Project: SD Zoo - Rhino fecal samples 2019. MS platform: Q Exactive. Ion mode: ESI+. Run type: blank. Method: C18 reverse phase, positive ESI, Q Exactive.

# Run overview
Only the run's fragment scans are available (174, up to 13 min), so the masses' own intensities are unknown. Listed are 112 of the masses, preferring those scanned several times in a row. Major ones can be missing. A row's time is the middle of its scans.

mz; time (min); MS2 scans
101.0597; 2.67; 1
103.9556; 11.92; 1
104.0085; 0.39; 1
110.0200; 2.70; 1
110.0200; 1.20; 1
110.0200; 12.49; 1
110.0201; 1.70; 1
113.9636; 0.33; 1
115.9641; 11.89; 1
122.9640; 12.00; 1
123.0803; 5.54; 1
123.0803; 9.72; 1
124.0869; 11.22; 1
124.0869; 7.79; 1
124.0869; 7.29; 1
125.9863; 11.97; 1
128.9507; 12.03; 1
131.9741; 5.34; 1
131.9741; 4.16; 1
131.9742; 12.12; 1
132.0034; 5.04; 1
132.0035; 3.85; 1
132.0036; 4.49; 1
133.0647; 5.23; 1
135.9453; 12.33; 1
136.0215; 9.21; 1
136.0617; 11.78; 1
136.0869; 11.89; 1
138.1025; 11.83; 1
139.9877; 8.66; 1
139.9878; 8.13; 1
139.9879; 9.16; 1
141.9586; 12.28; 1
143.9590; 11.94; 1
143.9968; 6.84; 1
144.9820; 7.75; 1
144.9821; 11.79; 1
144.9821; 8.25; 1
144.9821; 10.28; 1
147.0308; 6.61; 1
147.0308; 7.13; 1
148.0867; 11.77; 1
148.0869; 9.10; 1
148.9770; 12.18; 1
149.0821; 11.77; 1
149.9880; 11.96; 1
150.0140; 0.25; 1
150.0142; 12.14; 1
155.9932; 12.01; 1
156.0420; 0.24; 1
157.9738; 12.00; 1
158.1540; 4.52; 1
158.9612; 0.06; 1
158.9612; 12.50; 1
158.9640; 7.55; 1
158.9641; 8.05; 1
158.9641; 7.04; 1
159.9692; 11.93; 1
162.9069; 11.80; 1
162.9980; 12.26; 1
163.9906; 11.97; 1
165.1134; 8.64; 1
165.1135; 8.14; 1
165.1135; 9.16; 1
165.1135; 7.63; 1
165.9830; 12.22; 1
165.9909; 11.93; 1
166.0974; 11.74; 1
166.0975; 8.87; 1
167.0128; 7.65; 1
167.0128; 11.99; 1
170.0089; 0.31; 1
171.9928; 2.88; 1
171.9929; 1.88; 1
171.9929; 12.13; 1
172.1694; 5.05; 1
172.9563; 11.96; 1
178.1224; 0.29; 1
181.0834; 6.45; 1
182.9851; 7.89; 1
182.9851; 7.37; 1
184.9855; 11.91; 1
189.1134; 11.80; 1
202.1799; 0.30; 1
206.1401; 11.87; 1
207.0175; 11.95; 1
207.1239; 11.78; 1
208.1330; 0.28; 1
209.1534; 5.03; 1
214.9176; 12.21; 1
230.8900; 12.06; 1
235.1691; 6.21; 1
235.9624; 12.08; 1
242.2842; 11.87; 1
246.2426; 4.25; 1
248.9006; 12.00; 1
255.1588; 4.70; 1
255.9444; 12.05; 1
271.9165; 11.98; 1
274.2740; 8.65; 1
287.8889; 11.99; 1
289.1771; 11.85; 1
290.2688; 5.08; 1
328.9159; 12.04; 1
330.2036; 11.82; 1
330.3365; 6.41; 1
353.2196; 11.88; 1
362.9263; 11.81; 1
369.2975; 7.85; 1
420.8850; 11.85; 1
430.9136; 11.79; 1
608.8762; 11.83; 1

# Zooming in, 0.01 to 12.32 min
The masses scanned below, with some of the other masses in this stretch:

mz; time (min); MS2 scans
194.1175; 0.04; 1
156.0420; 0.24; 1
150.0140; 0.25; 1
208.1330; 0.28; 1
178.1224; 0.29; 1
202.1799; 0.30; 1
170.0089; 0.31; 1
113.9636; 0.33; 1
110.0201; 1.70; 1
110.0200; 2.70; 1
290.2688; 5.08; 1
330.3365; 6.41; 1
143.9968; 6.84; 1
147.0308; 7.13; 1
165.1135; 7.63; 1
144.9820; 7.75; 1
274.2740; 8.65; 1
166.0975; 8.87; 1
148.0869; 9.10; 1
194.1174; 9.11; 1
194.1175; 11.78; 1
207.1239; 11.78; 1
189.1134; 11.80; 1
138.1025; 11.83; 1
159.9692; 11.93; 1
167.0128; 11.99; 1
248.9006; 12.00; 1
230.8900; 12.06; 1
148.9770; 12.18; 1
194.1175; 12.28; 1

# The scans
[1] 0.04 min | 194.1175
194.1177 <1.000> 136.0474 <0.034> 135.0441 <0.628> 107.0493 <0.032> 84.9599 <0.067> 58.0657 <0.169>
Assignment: Ion formula C11H16NO2+; adduct and structure open.
Assigned peaks:
  58.0657 = C3H8N+
  107.0493 = C7H7O+ loss of C4H9NO
  135.0441 = C8H7O2+ loss of C3H9N
  194.1177 = precursor
Possible structures for C11H16NO2 [M]+ (probability):
  0.32 (4-carboxyphenyl)methyl-trimethylazanium, C[N+](C)(C)Cc1ccc(C(=O)O)cc1
  0.05 (3-carboxyphenyl)methyl-trimethylazanium, C[N+](C)(C)Cc1cccc(C(=O)O)c1
  0.63 other

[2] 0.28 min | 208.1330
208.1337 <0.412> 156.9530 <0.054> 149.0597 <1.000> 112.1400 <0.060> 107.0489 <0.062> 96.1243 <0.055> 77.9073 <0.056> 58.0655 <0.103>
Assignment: Ion formula C12H18NO2+; adduct and structure open.
Assigned peaks:
  58.0655 = C3H8N+
  107.0489 = C7H7O+
  149.0597 = C9H9O2+ loss of C3H9N
  208.1337 = precursor

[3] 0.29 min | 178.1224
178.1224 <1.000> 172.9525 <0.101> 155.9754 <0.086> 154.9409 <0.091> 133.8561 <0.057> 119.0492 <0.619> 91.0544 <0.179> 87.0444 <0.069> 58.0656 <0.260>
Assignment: Ion formula C11H16NO+; adduct and structure open.
Assigned peaks:
  58.0656 = C3H8N+
  91.0544 = C7H7+ loss of C4H9NO
  119.0492 = C8H7O+ loss of C3H9N
  178.1224 = precursor
Possible structures for C11H16NO [M]+ (probability):
  0.34 (3-formylphenyl)methyl-trimethylazanium, C[N+](C)(C)Cc1cccc(C=O)c1
  0.27 (2-formylphenyl)methyl-trimethylazanium, C[N+](C)(C)Cc1ccccc1C=O
  0.16 trimethyl(phenacyl)azanium, C[N+](C)(C)CC(=O)c1ccccc1
  0.04 (4-formylphenyl)methyl-trimethylazanium, C[N+](C)(C)Cc1ccc(C=O)cc1
  0.19 other

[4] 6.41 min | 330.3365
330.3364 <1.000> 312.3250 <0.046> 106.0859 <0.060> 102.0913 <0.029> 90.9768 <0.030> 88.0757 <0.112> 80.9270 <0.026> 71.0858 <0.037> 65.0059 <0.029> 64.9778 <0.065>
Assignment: Ion formula C20H44NO2+; adduct and structure open.
Assigned peaks:
  71.0858 = C5H11+
  312.3250 = C20H42NO+ loss of H2O
  330.3364 = precursor

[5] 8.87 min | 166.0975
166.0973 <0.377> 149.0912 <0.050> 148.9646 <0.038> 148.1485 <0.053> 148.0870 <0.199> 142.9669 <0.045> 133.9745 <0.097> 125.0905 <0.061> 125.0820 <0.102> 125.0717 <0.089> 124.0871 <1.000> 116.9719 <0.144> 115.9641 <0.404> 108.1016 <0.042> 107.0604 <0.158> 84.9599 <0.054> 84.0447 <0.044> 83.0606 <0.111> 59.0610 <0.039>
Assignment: C8H12N3O+; most likely C8H11N3O as [M+H]+. No structure assigned.
Assigned peaks:
  83.0606 = C4H7N2+ loss of C4H5NO
  84.0447 = C4H6NO+ loss of C4H6N2
  107.0604 = C6H7N2+ loss of C2H5NO
  124.0871 = C6H10N3+ loss of C2H2O
  125.0717 = C6H9N2O+ loss of C2H3N
  148.0870 = C8H10N3+ loss of H2O
  166.0973 = precursor

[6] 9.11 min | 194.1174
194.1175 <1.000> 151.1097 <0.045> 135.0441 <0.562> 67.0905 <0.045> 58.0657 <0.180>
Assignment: C11H16NO2+; most likely C11H15NO2 as [M+H]+. No structure assigned.
Assigned peaks:
  58.0657 = C3H8N+
  135.0441 = C8H7O2+ loss of C3H9N
  194.1175 = precursor
Possible structures for C11H15NO2 [M+H]+ (probability):
  0.28 1,3-Benzodioxolylbutanamine, CCC(N)Cc1ccc2c(c1)OCO2
  0.04 3-[[ethyl(methyl)amino]methyl]benzoic acid, CCN(C)Cc1cccc(C(=O)O)c1
  0.03 CNC(C)Cc1cccc(C(=O)O)c1 (in silico)
  0.65 other

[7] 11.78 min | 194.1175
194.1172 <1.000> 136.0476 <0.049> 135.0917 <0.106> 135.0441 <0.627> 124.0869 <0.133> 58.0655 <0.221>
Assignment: C11H16NO2+; most likely C11H15NO2 as [M+H]+. No structure assigned.
Assigned peaks:
  58.0655 = C3H8N+
  135.0441 = C8H7O2+ loss of C3H9N
  194.1172 = precursor
Possible structures for C11H15NO2 [M+H]+ (probability):
  0.08 1,3-Benzodioxolylbutanamine, CCC(N)Cc1ccc2c(c1)OCO2
  0.04 CNC(C)Cc1cccc(C(=O)O)c1 (in silico)
  0.88 other

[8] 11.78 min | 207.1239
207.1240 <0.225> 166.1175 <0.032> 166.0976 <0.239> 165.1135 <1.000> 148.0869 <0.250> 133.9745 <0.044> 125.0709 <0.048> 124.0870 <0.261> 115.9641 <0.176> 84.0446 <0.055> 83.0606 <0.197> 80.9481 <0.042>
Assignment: Ion formula C10H15N4O+; adduct and structure open.
Assigned peaks:
  83.0606 = C4H7N2+
  84.0446 = C4H6NO+
  124.0870 = C6H10N3+ loss of C4H5NO
  125.0709 = C6H9N2O+ loss of C4H6N2
  148.0869 = C8H10N3+ loss of C2H5NO
  165.1135 = C8H13N4+ loss of C2H2O
  166.0976 = C8H12N3O+ loss of C2H3N
  207.1240 = precursor

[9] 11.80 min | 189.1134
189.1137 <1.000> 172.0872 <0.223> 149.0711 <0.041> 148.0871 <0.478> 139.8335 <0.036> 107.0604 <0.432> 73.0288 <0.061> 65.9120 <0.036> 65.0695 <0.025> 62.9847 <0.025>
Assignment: Ion formula C10H13N4+; adduct and structure open.
Assigned peaks:
  107.0604 = C6H7N2+ loss of C4H6N2
  148.0871 = C8H10N3+ loss of C2H3N
  172.0872 = C10H10N3+ loss of NH3
  189.1137 = precursor

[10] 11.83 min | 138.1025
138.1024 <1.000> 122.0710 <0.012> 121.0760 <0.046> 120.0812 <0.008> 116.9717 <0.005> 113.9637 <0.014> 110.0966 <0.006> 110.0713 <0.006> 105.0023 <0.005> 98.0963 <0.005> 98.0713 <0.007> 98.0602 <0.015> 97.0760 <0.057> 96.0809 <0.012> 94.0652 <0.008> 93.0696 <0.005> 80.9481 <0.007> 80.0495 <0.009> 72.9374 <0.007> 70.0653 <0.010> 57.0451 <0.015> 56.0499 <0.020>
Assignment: Ion formula C7H12N3+; adduct and structure open.
Assigned peaks:
  56.0499 = C3H6N+ loss of C4H6N2
  57.0451 = C2H5N2+ loss of C5H7N
  70.0653 = C4H8N+ loss of C3H4N2
  80.0495 = C5H6N+ loss of C2H6N2
  94.0652 = C6H8N+ loss of CH4N2
  96.0809 = C6H10N+ loss of CH2N2
  97.0760 = C5H9N2+ loss of C2H3N
  98.0713 = C4H8N3+ loss of C3H4
  98.0963 = C6H12N+ loss of CN2
  110.0713 = C5H8N3+ loss of C2H4
  121.0760 = C7H9N2+ loss of NH3
  122.0710 = C6H8N3+ loss of CH4
  138.1024 = precursor

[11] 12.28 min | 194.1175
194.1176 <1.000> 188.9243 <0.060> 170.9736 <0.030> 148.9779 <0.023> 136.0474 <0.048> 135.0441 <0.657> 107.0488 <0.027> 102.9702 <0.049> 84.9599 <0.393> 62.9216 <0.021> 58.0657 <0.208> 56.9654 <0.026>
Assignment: Ion formula C11H16NO2+; adduct and structure open.
Assigned peaks:
  58.0657 = C3H8N+
  107.0488 = C7H7O+ loss of C4H9NO
  135.0441 = C8H7O2+ loss of C3H9N
  194.1176 = precursor
Possible structures for C11H16NO2 [M]+ (probability):
  0.32 (4-carboxyphenyl)methyl-trimethylazanium, C[N+](C)(C)Cc1ccc(C(=O)O)cc1
  0.05 (3-carboxyphenyl)methyl-trimethylazanium, C[N+](C)(C)Cc1cccc(C(=O)O)c1
  0.63 other

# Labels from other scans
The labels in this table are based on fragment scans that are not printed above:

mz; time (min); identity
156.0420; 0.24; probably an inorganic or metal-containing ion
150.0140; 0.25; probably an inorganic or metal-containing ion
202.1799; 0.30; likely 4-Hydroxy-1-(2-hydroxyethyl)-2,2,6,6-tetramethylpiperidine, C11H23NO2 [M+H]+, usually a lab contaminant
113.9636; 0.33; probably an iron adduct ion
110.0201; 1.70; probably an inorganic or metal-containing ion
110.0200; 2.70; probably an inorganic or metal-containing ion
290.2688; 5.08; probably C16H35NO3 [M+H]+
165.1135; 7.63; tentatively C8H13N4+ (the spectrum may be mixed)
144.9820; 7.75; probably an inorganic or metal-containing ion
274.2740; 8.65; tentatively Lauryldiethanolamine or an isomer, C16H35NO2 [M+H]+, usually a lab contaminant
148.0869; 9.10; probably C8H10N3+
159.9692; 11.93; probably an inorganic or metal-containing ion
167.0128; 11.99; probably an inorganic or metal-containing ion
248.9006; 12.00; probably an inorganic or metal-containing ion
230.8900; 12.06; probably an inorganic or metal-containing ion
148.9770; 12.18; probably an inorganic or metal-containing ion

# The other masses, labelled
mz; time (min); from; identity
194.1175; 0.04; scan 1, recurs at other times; C11H16NO2+ (perhaps background, or a peak's tail)
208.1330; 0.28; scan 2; C12H18NO2+
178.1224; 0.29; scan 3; C11H16NO+
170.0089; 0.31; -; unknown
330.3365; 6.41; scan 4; C20H44NO2+
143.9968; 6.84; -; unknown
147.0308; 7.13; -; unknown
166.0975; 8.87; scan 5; probably C8H11N3O [M+H]+
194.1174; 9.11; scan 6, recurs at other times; probably C11H15NO2 [M+H]+ (perhaps background, or a peak's tail)
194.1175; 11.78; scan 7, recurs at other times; probably C11H15NO2 [M+H]+ (perhaps background, or a peak's tail)
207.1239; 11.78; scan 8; C10H15N4O+
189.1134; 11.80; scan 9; C10H13N4+
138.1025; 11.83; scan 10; C7H12N3+
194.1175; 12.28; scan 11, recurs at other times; C11H16NO2+ (perhaps background, or a peak's tail)